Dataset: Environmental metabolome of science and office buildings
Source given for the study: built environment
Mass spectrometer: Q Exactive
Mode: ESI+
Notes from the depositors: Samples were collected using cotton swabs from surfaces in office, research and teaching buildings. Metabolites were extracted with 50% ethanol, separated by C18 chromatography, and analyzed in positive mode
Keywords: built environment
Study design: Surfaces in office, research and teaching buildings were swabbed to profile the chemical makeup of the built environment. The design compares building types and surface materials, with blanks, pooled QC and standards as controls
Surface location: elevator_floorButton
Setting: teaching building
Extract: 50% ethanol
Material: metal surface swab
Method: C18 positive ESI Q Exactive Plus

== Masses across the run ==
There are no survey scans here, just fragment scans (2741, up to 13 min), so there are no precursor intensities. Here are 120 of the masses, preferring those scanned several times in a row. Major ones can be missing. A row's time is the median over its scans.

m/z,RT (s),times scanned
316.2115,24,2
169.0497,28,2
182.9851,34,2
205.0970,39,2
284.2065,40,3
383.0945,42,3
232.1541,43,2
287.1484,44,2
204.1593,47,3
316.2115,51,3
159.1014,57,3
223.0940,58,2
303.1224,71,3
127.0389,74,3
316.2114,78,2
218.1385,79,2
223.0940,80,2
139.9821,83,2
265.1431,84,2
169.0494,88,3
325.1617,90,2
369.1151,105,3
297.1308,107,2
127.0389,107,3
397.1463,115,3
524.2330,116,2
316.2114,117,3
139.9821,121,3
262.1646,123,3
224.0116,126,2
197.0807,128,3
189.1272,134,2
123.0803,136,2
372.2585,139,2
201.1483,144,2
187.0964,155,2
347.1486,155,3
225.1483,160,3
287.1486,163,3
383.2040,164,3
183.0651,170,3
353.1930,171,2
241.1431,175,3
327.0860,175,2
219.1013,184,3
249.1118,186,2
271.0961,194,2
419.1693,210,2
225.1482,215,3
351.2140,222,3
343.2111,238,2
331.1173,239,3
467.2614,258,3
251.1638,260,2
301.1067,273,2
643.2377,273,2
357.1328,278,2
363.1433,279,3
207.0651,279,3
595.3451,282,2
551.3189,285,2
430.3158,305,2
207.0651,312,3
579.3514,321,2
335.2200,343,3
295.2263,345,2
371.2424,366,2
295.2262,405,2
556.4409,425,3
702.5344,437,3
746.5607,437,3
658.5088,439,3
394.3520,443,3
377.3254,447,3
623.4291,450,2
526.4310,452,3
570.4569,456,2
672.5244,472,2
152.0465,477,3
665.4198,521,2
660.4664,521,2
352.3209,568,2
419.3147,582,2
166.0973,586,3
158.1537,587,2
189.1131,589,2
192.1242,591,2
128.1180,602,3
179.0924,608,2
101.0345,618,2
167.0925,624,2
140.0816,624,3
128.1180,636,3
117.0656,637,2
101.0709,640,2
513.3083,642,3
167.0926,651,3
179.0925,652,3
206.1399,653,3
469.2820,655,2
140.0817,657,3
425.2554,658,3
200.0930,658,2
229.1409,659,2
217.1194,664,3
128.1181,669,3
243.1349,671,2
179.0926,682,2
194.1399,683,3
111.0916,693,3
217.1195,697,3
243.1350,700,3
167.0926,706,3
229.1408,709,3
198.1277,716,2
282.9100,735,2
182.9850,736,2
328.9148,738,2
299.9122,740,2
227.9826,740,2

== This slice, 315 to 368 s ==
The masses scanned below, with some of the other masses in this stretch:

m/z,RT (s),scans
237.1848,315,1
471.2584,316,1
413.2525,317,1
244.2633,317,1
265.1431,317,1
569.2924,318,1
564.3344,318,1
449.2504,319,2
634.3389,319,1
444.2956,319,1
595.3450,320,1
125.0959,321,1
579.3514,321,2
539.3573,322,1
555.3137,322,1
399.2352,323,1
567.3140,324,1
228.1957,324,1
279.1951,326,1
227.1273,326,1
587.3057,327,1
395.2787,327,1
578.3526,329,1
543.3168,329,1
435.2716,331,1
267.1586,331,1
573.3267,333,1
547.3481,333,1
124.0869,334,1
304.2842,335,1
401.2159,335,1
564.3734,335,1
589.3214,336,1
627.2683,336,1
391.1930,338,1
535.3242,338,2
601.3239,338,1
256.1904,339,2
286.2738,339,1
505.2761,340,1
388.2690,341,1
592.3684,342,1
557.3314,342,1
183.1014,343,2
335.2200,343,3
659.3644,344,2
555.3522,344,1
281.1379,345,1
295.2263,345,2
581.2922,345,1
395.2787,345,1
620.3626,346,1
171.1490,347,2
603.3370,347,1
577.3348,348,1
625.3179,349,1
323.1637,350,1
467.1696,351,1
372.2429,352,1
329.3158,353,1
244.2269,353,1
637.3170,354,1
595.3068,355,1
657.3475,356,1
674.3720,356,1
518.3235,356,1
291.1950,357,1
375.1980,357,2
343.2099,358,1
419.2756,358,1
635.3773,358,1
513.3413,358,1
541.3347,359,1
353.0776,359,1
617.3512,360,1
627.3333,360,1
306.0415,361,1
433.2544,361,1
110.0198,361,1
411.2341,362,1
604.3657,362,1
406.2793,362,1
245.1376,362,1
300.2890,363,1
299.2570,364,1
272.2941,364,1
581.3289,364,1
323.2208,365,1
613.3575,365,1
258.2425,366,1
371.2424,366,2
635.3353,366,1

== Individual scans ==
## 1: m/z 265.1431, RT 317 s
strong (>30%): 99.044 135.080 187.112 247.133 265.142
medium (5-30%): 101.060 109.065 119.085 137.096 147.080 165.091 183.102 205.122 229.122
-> Ion formula C15H21O4+; adduct and structure open.
Fragment ions: 265.142 = C15H21O4+ precursor; 247.133 = C15H19O3+; 229.122 = C15H17O2+; 205.122 = C13H17O2+; 187.112 = C13H15O+; 183.102 = C10H15O3+; 165.091 = C10H13O2+; 147.080 = C10H11O+; 137.096 = C9H13O+; 135.080 = C9H11O+; 119.085 = C9H11+; 109.065 = C7H9O+; 101.060 = C5H9O2+; 99.044 = C5H7O2+

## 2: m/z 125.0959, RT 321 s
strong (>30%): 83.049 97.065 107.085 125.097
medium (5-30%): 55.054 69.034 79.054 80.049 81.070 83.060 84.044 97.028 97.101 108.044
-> Ion C8H13O+, likely [M+H]+ of C8H12O; structure open.
Fragment ions: 107.085 = C8H11+; 97.101 = C7H13+; 97.065 = C6H9O+; 83.049 = C5H7O+; 81.070 = C6H9+; 79.054 = C6H7+; 69.034 = C4H5O+; 55.054 = C4H7+

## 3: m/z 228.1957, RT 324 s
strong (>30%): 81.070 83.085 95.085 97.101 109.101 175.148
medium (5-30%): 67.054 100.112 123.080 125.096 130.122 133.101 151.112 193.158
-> Ion formula C13H26NO2+; adduct and structure open.
Fragment ions: 193.158 = C13H21O+; 175.148 = C13H19+; 151.112 = C10H15O+; 133.101 = C10H13+; 130.122 = C7H16NO+; 123.080 = C8H11O+; 109.101 = C8H13+; 100.112 = C6H14N+; 97.101 = C7H13+; 95.085 = C7H11+; 83.085 = C6H11+; 81.070 = C6H9+; 67.054 = C5H7+

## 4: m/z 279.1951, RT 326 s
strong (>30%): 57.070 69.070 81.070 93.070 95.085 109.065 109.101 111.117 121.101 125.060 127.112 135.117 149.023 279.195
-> Ion C17H27O3+, likely [M+H]+ of C17H26O3; structure open.
Fragment ions: 279.195 = C17H27O3+ precursor; 135.117 = C10H15+; 127.112 = C8H15O+; 125.060 = C7H9O2+; 121.101 = C9H13+; 111.117 = C8H15+; 109.101 = C8H13+; 109.065 = C7H9O+; 95.085 = C7H11+; 93.070 = C7H9+; 81.070 = C6H9+; 69.070 = C5H9+; 57.070 = C4H9+

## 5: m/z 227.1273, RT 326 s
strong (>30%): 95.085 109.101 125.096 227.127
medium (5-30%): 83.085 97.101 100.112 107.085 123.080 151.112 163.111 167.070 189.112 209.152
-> Ion formula C12H19O4+; adduct and structure open.
Fragment ions: 227.127 = C12H19O4+ precursor; 189.112 = C9H17O4+; 167.070 = C9H11O3+; 163.111 = C11H15O+; 151.112 = C10H15O+; 123.080 = C8H11O+; 109.101 = C8H13+; 107.085 = C8H11+; 97.101 = C7H13+; 95.085 = C7H11+; 83.085 = C6H11+

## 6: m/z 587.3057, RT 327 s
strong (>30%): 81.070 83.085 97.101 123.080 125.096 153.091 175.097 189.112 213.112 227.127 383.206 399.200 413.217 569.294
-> Ion formula C29H47O12+; adduct and structure open.
Fragment ions: 569.294 = C29H45O11+; 413.217 = C21H33O8+; 399.200 = C20H31O8+; 383.206 = C20H31O7+; 227.127 = C12H19O4+; 213.112 = C11H17O4+; 189.112 = C9H17O4+; 175.097 = C8H15O4+; 153.091 = C9H13O2+; 123.080 = C8H11O+; 97.101 = C7H13+; 83.085 = C6H11+; 81.070 = C6H9+

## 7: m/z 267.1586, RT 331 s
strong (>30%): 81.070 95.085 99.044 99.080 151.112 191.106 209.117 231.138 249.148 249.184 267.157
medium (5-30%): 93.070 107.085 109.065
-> Ion formula C15H23O4+; adduct and structure open.
Ranked candidates: 0.06 Dihydroartemisinin, CC1CCC2C(C)C(O)OC3OC4(C)CCC1C32OO4 as [M+H-H2O]+; 0.06 CC1=COC2OC3(C)CCC4C(C)CCC1C24OO3 as [M+H]+; 0.88 other
Fragment ions: 267.157 = C15H23O4+ precursor; 249.148 = C15H21O3+; 231.138 = C15H19O2+; 209.117 = C12H17O3+; 191.106 = C12H15O2+; 151.112 = C10H15O+; 109.065 = C7H9O+; 107.085 = C8H11+; 99.080 = C6H11O+; 99.044 = C5H7O2+; 95.085 = C7H11+; 93.070 = C7H9+; 81.070 = C6H9+

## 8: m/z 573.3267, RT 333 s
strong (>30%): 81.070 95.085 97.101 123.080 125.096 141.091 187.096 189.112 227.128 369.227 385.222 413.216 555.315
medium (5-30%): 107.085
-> Best ion formula, uncertain: C29H49O11+. Another ion of the same compound would help confirm this.
Fragment ions: 555.315 = C29H47O10+; 413.216 = C21H33O8+; 385.222 = C20H33O7+; 369.227 = C20H33O6+; 227.128 = C12H19O4+; 189.112 = C9H17O4+; 187.096 = C9H15O4+; 141.091 = C8H13O2+; 123.080 = C8H11O+; 107.085 = C8H11+; 97.101 = C7H13+; 95.085 = C7H11+; 81.070 = C6H9+

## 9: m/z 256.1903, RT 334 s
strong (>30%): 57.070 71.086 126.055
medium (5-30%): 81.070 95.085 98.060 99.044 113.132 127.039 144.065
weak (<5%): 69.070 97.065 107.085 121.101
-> Ion formula C14H26NO3+; adduct and structure open.
Fragment ions: 144.065 = C6H10NO3+; 127.039 = C6H7O3+; 126.055 = C6H8NO2+; 113.132 = C8H17+; 99.044 = C5H7O2+; 98.060 = C5H8NO+; 95.085 = C7H11+; 81.070 = C6H9+; 71.086 = C5H11+; 57.070 = C4H9+

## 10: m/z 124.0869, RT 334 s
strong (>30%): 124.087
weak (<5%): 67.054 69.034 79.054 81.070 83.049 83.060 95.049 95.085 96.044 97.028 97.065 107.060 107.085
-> Ion formula C6H10N3+; adduct and structure open.

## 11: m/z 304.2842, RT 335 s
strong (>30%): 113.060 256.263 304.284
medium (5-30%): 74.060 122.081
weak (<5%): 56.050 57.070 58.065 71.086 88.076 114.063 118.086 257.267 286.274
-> Ion formula C17H38NO3+; adduct and structure open. Likely class: Organonitrogen compounds.
Fragment ions: 304.284 = C17H38NO3+ precursor; 286.274 = C17H36NO2+; 256.263 = C16H34NO+; 122.081 = C4H12NO3+; 118.086 = C5H12NO2+; 113.060 = C6H9O2+; 88.076 = C4H10NO+; 74.060 = C3H8NO+; 71.086 = C5H11+; 58.065 = C3H8N+; 57.070 = C4H9+; 56.050 = C3H6N+

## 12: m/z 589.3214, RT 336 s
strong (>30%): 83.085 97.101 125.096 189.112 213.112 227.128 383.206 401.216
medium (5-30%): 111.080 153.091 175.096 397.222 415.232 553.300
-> Ion formula C29H49O12+; adduct and structure open. Likely class: Glycerolipids.
Fragment ions: 553.300 = C29H45O10+; 415.232 = C21H35O8+; 401.216 = C20H33O8+; 397.222 = C21H33O7+; 383.206 = C20H31O7+; 227.128 = C12H19O4+; 213.112 = C11H17O4+; 189.112 = C9H17O4+; 175.096 = C8H15O4+; 153.091 = C9H13O2+; 111.080 = C7H11O+; 97.101 = C7H13+; 83.085 = C6H11+

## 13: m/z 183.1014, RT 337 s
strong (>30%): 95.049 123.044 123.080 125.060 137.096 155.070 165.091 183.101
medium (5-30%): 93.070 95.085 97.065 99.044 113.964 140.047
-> Ion formula C10H15O3+; adduct and structure open.
Fragment ions: 183.101 = C10H15O3+ precursor; 165.091 = C10H13O2+; 155.070 = C8H11O3+; 140.047 = C7H8O3+•; 137.096 = C9H13O+; 125.060 = C7H9O2+; 123.080 = C8H11O+; 123.044 = C7H7O2+; 99.044 = C5H7O2+; 97.065 = C6H9O+; 95.085 = C7H11+; 95.049 = C6H7O+; 93.070 = C7H9+

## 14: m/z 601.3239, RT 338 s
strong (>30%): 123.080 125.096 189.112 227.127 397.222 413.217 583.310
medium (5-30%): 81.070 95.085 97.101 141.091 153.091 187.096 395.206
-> Ion C30H49O12+, likely [M+H]+ of C30H48O12; structure open.
Fragment ions: 583.310 = C30H47O11+; 413.217 = C21H33O8+; 397.222 = C21H33O7+; 395.206 = C21H31O7+; 227.127 = C12H19O4+; 189.112 = C9H17O4+; 187.096 = C9H15O4+; 153.091 = C9H13O2+; 141.091 = C8H13O2+; 123.080 = C8H11O+; 97.101 = C7H13+; 95.085 = C7H11+; 81.070 = C6H9+

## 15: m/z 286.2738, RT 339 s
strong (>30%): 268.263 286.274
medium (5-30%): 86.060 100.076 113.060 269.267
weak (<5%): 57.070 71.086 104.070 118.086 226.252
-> Ion C17H36NO2+, likely [M+H]+ of C17H35NO2; structure open.
Fragment ions: 286.274 = C17H36NO2+ precursor; 268.263 = C17H34NO+; 113.060 = C6H9O2+; 100.076 = C5H10NO+; 86.060 = C4H8NO+

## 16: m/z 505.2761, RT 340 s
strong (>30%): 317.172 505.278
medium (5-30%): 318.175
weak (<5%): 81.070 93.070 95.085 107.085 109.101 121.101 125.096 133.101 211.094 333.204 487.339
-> Ion C26H42NaO8+, likely [M+Na]+ of C26H42O8; structure open.
Fragment ions: 505.278 = C26H42NaO8+ precursor; 317.172 = C17H26NaO4+

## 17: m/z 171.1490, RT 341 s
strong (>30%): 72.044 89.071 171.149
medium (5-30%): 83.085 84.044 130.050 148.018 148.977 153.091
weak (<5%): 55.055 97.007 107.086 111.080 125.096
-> Ion C9H19N2O+, likely [M+H]+ of C9H18N2O; structure open.
Ranked candidates for C9H18N2O [M+H]+: 0.14 3-Cyclohexyl-1,1-dimethylurea, CN(C)C(=O)NC1CCCCC1; 0.86 other
Fragment ions: 171.149 = C9H19N2O+ precursor; 111.080 = C7H11O+; 107.086 = C8H11+; 89.071 = C3H9N2O+; 84.044 = C4H6NO+; 83.085 = C6H11+; 72.044 = C3H6NO+; 55.055 = C4H7+

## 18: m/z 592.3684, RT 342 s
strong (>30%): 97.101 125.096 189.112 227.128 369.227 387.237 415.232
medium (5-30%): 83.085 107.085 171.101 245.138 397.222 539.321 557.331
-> Ion C29H54NO11+, likely [M+NH4]+ of C29H50O11; structure open.
Fragment ions: 557.331 = C29H49O10+; 539.321 = C29H47O9+; 415.232 = C21H35O8+; 387.237 = C20H35O7+; 369.227 = C20H33O6+; 245.138 = C12H21O5+; 227.128 = C12H19O4+; 189.112 = C9H17O4+; 171.101 = C9H15O3+; 107.085 = C8H11+; 97.101 = C7H13+; 83.085 = C6H11+

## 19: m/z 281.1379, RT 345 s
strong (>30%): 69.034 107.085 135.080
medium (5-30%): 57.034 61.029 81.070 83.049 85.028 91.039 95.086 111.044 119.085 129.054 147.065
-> Ion formula C15H21O5+; adduct and structure open.
Ranked candidates for C15H22O6 [M+H-H2O]+: 0.27 Cc1ccc(C2OC(CO)C(O)C(C(O)CO)O2)cc1C; 0.09 Cc1ccc(C2OCC(O)C(C(O)C(O)CO)O2)cc1C; 0.07 Cc1ccc(C2OCC(O)C(C(O)C(O)CO)O2)c(C)c1; 0.57 other
Fragment ions: 147.065 = C6H11O4+; 135.080 = C9H11O+; 129.054 = C6H9O3+; 119.085 = C9H11+; 111.044 = C6H7O2+; 107.085 = C8H11+; 95.086 = C7H11+; 91.039 = C3H7O3+; 85.028 = C4H5O2+; 83.049 = C5H7O+; 81.070 = C6H9+; 69.034 = C4H5O+; 61.029 = C2H5O2+; 57.034 = C3H5O+

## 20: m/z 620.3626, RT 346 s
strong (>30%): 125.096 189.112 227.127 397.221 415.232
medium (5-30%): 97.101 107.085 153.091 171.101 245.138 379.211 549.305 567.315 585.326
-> Best ion formula, uncertain: C30H54NO12+.
Fragment ions: 585.326 = C30H49O11+; 567.315 = C30H47O10+; 549.305 = C30H45O9+; 415.232 = C21H35O8+; 397.221 = C21H33O7+; 245.138 = C12H21O5+; 227.127 = C12H19O4+; 189.112 = C9H17O4+; 171.101 = C9H15O3+; 153.091 = C9H13O2+; 107.085 = C8H11+; 97.101 = C7H13+

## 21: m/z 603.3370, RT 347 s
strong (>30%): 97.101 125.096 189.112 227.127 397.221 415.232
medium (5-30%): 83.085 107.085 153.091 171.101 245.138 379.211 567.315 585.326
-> Ion formula C30H51O12+; adduct and structure open.
Fragment ions: 585.326 = C30H49O11+; 567.315 = C30H47O10+; 415.232 = C21H35O8+; 397.221 = C21H33O7+; 379.211 = C21H31O6+; 245.138 = C12H21O5+; 227.127 = C12H19O4+; 189.112 = C9H17O4+; 171.101 = C9H15O3+; 153.091 = C9H13O2+; 107.085 = C8H11+; 97.101 = C7H13+; 83.085 = C6H11+

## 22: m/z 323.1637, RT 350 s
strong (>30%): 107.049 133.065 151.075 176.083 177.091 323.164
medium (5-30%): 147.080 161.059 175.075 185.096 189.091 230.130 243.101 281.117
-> Best ion formula, uncertain: C21H23O3+. Another ion of the same compound would help confirm this.
Fragment ions: 323.164 = C21H23O3+ precursor; 281.117 = C18H17O3+; 243.101 = C15H15O3+; 230.130 = C15H18O2+•; 189.091 = C12H13O2+; 185.096 = C13H13O+; 177.091 = C11H13O2+; 176.083 = C11H12O2+•; 175.075 = C11H11O2+; 161.059 = C10H9O2+; 151.075 = C9H11O2+; 147.080 = C10H11O+; 133.065 = C9H9O+; 107.049 = C7H7O+

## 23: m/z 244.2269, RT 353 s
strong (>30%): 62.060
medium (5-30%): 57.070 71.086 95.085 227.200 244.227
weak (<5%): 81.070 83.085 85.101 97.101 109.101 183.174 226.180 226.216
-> Neutral formula C14H29NO2 ([M+H]+); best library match N-lauroylethanolamine, SMILES CCCCCCCCCCCC(=O)NCCO. Shorthand NAE 12:0. The spectrum does not place double bonds or branches. Belongs to Organonitrogen compounds.
Fragment ions: 244.227 = C14H30NO2+ precursor; 227.200 = C14H27O2+; 226.216 = C14H28NO+; 183.174 = C12H23O+; 109.101 = C8H13+; 95.085 = C7H11+; 81.070 = C6H9+; 71.086 = C5H11+; 62.060 = C2H8NO+; 57.070 = C4H9+

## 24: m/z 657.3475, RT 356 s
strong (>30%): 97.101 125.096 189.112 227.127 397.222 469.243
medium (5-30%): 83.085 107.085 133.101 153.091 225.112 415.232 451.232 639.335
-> Ion C33H53O13+, likely [M+H]+ of C33H52O13; structure open. Likely class: Carboxylic acids and derivatives.
Fragment ions: 639.335 = C33H51O12+; 469.243 = C24H37O9+; 451.232 = C24H35O8+; 415.232 = C21H35O8+; 397.222 = C21H33O7+; 227.127 = C12H19O4+; 225.112 = C12H17O4+; 189.112 = C9H17O4+; 153.091 = C9H13O2+; 133.101 = C10H13+; 107.085 = C8H11+; 97.101 = C7H13+; 83.085 = C6H11+

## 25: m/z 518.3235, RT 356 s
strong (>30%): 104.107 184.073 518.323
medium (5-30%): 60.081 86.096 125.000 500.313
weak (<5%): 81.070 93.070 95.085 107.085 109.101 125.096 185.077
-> LPC 18:3, C26H48NO7P, [M+H]+; lysophosphatidylcholine by its class-specific fragments. The chain is known only by its carbons and double bonds.
Fragment ions: 518.323 = C26H49NO7P+ precursor; 500.313 = C26H47NO6P+; 184.073 = C5H15NO4P+; 125.000 = C2H6O4P+; 104.107 = C5H14NO+; 86.096 = C5H12N+; 60.081 = C3H10N+

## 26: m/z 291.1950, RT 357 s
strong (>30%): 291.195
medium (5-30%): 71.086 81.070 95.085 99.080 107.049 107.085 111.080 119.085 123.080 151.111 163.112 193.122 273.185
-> Ion formula C18H27O3+; adduct and structure open.
Fragment ions: 291.195 = C18H27O3+ precursor; 273.185 = C18H25O2+; 193.122 = C12H17O2+; 163.112 = C11H15O+; 151.111 = C10H15O+; 123.080 = C8H11O+; 119.085 = C9H11+; 111.080 = C7H11O+; 107.085 = C8H11+; 107.049 = C7H7O+; 99.080 = C6H11O+; 95.085 = C7H11+; 81.070 = C6H9+; 71.086 = C5H11+

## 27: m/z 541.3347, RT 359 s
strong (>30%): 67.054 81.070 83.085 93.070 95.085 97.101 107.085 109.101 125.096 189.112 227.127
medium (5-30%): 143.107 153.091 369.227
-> Best ion formula, uncertain: C29H49O9+. A better scan would help confirm this.
Fragment ions: 369.227 = C20H33O6+; 227.127 = C12H19O4+; 189.112 = C9H17O4+; 153.091 = C9H13O2+; 143.107 = C8H15O2+; 109.101 = C8H13+; 107.085 = C8H11+; 97.101 = C7H13+; 95.085 = C7H11+; 93.070 = C7H9+; 83.085 = C6H11+; 81.070 = C6H9+; 67.054 = C5H7+

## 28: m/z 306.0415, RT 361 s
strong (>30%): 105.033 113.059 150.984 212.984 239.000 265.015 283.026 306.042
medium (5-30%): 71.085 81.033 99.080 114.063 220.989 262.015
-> Reads as iron adduct ion (FeC13H16NO4+).

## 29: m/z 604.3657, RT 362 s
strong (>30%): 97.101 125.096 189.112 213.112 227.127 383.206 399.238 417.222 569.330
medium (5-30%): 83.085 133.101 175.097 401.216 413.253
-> Ion C30H54NO11+, likely [M+NH4]+ of C30H50O11; structure open. Likely class: Glycerolipids.
Fragment ions: 569.330 = C30H49O10+; 413.253 = C22H37O7+; 401.216 = C20H33O8+; 399.238 = C21H35O7+; 383.206 = C20H31O7+; 227.127 = C12H19O4+; 213.112 = C11H17O4+; 189.112 = C9H17O4+; 175.097 = C8H15O4+; 133.101 = C10H13+; 97.101 = C7H13+; 83.085 = C6H11+

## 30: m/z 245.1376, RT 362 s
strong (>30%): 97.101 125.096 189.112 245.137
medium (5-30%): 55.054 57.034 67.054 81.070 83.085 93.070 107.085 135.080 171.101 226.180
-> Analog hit: Diethyl 2-methyl-3-oxosuccinate | CCOC(=O)C(=O)C(C)C(=O)OCC | [M+H]+ | delta +42.0470 | +C3H6. (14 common, 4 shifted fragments) That gives C12H20O5 ([M+H]+). Treat the relationship as a lead only.
Fragment ions: 245.137 = C12H21O5+ precursor; 189.112 = C9H17O4+; 171.101 = C9H15O3+; 135.080 = C9H11O+; 107.085 = C8H11+; 97.101 = C7H13+; 93.070 = C7H9+; 83.085 = C6H11+; 81.070 = C6H9+; 67.054 = C5H7+; 57.034 = C3H5O+; 55.054 = C4H7+

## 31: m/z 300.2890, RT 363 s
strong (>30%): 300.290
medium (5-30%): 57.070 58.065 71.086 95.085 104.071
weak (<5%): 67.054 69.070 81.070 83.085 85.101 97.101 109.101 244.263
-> Ion formula C18H38NO2+; adduct and structure open.
Fragment ions: 300.290 = C18H38NO2+ precursor; 244.263 = C15H34NO+; 109.101 = C8H13+; 104.071 = C4H10NO2+; 97.101 = C7H13+; 95.085 = C7H11+; 85.101 = C6H13+; 83.085 = C6H11+; 81.070 = C6H9+; 71.086 = C5H11+; 69.070 = C5H9+; 67.054 = C5H7+; 58.065 = C3H8N+; 57.070 = C4H9+

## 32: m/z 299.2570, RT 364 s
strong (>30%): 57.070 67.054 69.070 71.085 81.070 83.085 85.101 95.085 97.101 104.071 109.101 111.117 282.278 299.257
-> Ion formula C18H35O3+; adduct and structure open.
Fragment ions: 299.257 = C18H35O3+ precursor; 111.117 = C8H15+; 109.101 = C8H13+; 97.101 = C7H13+; 95.085 = C7H11+; 85.101 = C6H13+; 83.085 = C6H11+; 81.070 = C6H9+; 71.085 = C5H11+; 69.070 = C5H9+; 67.054 = C5H7+; 57.070 = C4H9+

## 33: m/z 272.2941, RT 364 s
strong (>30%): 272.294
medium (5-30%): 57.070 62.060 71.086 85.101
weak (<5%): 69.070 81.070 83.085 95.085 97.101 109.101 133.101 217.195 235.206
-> Ion C17H38NO+, likely [M+H]+ of C17H37NO; structure open.
Fragment ions: 272.294 = C17H38NO+ precursor; 109.101 = C8H13+; 97.101 = C7H13+; 95.085 = C7H11+; 85.101 = C6H13+; 83.085 = C6H11+; 81.070 = C6H9+; 71.086 = C5H11+; 69.070 = C5H9+; 62.060 = C2H8NO+; 57.070 = C4H9+

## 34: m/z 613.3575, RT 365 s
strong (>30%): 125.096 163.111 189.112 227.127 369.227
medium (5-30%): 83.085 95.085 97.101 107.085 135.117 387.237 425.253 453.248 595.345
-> Ion C32H53O11+, likely [M+H]+ of C32H52O11; structure open.
Fragment ions: 453.248 = C24H37O8+; 425.253 = C23H37O7+; 387.237 = C20H35O7+; 369.227 = C20H33O6+; 227.127 = C12H19O4+; 189.112 = C9H17O4+; 163.111 = C11H15O+; 135.117 = C10H15+; 107.085 = C8H11+; 97.101 = C7H13+; 95.085 = C7H11+; 83.085 = C6H11+

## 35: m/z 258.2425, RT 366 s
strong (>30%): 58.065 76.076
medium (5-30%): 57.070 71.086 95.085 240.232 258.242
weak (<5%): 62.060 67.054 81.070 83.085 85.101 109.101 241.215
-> Ion C15H32NO2+, likely [M+H]+ of C15H31NO2; structure open. Likely class: Fatty Acyls.
Fragment ions: 258.242 = C15H32NO2+ precursor; 240.232 = C15H30NO+; 109.101 = C8H13+; 95.085 = C7H11+; 76.076 = C3H10NO+; 71.086 = C5H11+; 62.060 = C2H8NO+; 58.065 = C3H8N+; 57.070 = C4H9+

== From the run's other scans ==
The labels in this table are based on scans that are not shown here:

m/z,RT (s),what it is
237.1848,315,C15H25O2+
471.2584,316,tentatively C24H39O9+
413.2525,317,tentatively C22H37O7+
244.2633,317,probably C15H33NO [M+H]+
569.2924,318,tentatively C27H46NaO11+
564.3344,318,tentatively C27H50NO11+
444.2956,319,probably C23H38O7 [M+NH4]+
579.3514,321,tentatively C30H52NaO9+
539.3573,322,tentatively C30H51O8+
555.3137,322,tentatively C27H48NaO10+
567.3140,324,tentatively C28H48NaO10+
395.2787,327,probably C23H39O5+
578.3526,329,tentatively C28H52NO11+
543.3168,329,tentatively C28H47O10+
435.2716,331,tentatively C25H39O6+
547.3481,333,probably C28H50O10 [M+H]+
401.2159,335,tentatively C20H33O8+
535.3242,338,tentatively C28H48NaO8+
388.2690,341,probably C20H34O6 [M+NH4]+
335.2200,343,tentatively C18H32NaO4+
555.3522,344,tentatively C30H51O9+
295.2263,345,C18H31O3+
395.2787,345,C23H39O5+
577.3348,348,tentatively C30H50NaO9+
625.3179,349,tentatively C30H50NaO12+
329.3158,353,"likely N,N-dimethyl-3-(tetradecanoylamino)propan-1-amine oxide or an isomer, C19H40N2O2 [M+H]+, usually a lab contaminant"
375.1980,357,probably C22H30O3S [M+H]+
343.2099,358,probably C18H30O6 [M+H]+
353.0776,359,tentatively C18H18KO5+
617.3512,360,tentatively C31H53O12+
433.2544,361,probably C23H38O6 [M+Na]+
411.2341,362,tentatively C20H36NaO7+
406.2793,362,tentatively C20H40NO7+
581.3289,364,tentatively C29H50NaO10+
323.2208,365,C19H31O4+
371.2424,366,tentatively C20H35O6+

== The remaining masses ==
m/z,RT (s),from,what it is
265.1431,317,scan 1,C15H21O4+
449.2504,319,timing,probably [M+Na]+ of the molecule that gives 444.2956 (C23H38O7)
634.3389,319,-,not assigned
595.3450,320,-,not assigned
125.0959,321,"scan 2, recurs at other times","probably C8H12O [M+H]+ (perhaps background, or a peak's tail)"
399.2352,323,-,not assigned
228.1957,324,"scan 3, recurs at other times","C13H26NO2+ (perhaps background, or a peak's tail)"
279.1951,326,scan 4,probably C17H26O3 [M+H]+
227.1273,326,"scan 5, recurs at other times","C12H19O4+ (perhaps background, or a peak's tail)"
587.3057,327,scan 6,C29H47O12+
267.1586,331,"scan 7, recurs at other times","C15H23O4+ (perhaps background, or a peak's tail)"
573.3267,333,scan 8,tentatively C29H49O11+
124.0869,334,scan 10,probably C6H10N3+
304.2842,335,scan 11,C17H38NO3+
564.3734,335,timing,probably [M+NH4]+ of the molecule that gives 547.3481 (C28H50O10)
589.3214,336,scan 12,C29H49O12+
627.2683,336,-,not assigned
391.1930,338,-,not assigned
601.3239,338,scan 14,probably C30H48O12 [M+H]+
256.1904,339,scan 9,C14H26NO3+
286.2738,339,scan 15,probably C17H35NO2 [M+H]+
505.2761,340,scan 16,probably C26H42O8 [M+Na]+
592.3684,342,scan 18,probably C29H50O11 [M+NH4]+
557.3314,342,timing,probably [M+H-H2O]+ of the molecule that gives 592.3684 (C29H50O11)
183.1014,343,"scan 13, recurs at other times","C10H15O3+ (perhaps background, or a peak's tail)"
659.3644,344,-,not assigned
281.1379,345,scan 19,C15H21O5+
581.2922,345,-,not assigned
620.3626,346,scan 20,tentatively C30H54NO12+
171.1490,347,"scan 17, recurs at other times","probably C9H18N2O [M+H]+ (perhaps background, or a peak's tail)"
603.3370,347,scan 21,C30H51O12+
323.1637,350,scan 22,tentatively C21H23O3+
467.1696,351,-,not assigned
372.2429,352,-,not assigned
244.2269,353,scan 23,"putatively N-lauroylethanolamine or an isomer, C14H29NO2 [M+H]+"
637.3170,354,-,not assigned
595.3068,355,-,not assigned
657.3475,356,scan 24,probably C33H52O13 [M+H]+
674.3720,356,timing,probably [M+NH4]+ of the molecule that gives 657.3475 (C33H52O13)
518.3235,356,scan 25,"LPC 18:3, C26H48NO7P [M+H]+"
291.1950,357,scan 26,C18H27O3+
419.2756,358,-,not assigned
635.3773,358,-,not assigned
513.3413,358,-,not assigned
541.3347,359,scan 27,tentatively C29H49O9+
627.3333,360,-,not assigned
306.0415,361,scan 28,probably an iron adduct ion
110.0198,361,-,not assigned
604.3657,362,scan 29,probably C30H50O11 [M+NH4]+
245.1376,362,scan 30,probably C12H20O5 [M+H]+
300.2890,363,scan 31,C18H38NO2+
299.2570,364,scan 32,C18H35O3+
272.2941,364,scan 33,probably C17H37NO [M+H]+
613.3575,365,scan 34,probably C32H52O11 [M+H]+
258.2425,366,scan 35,probably C15H31NO2 [M+H]+
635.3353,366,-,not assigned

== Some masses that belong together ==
- At 319 s, 2 masses probably come from one molecule, C23H38O7: 444.2956 [M+NH4]+ and 449.2504 [M+Na]+.
- At 333 s, 2 masses probably come from one molecule, C28H50O10: 547.3481 [M+H]+ and 564.3734 [M+NH4]+.
- At 342 s, 2 masses probably come from one molecule, C29H50O11: 592.3684 [M+NH4]+ and 557.3314 [M+H-H2O]+.
- At 356 s, 2 masses probably come from one molecule, C33H52O13: 657.3475 [M+H]+ and 674.3720 [M+NH4]+.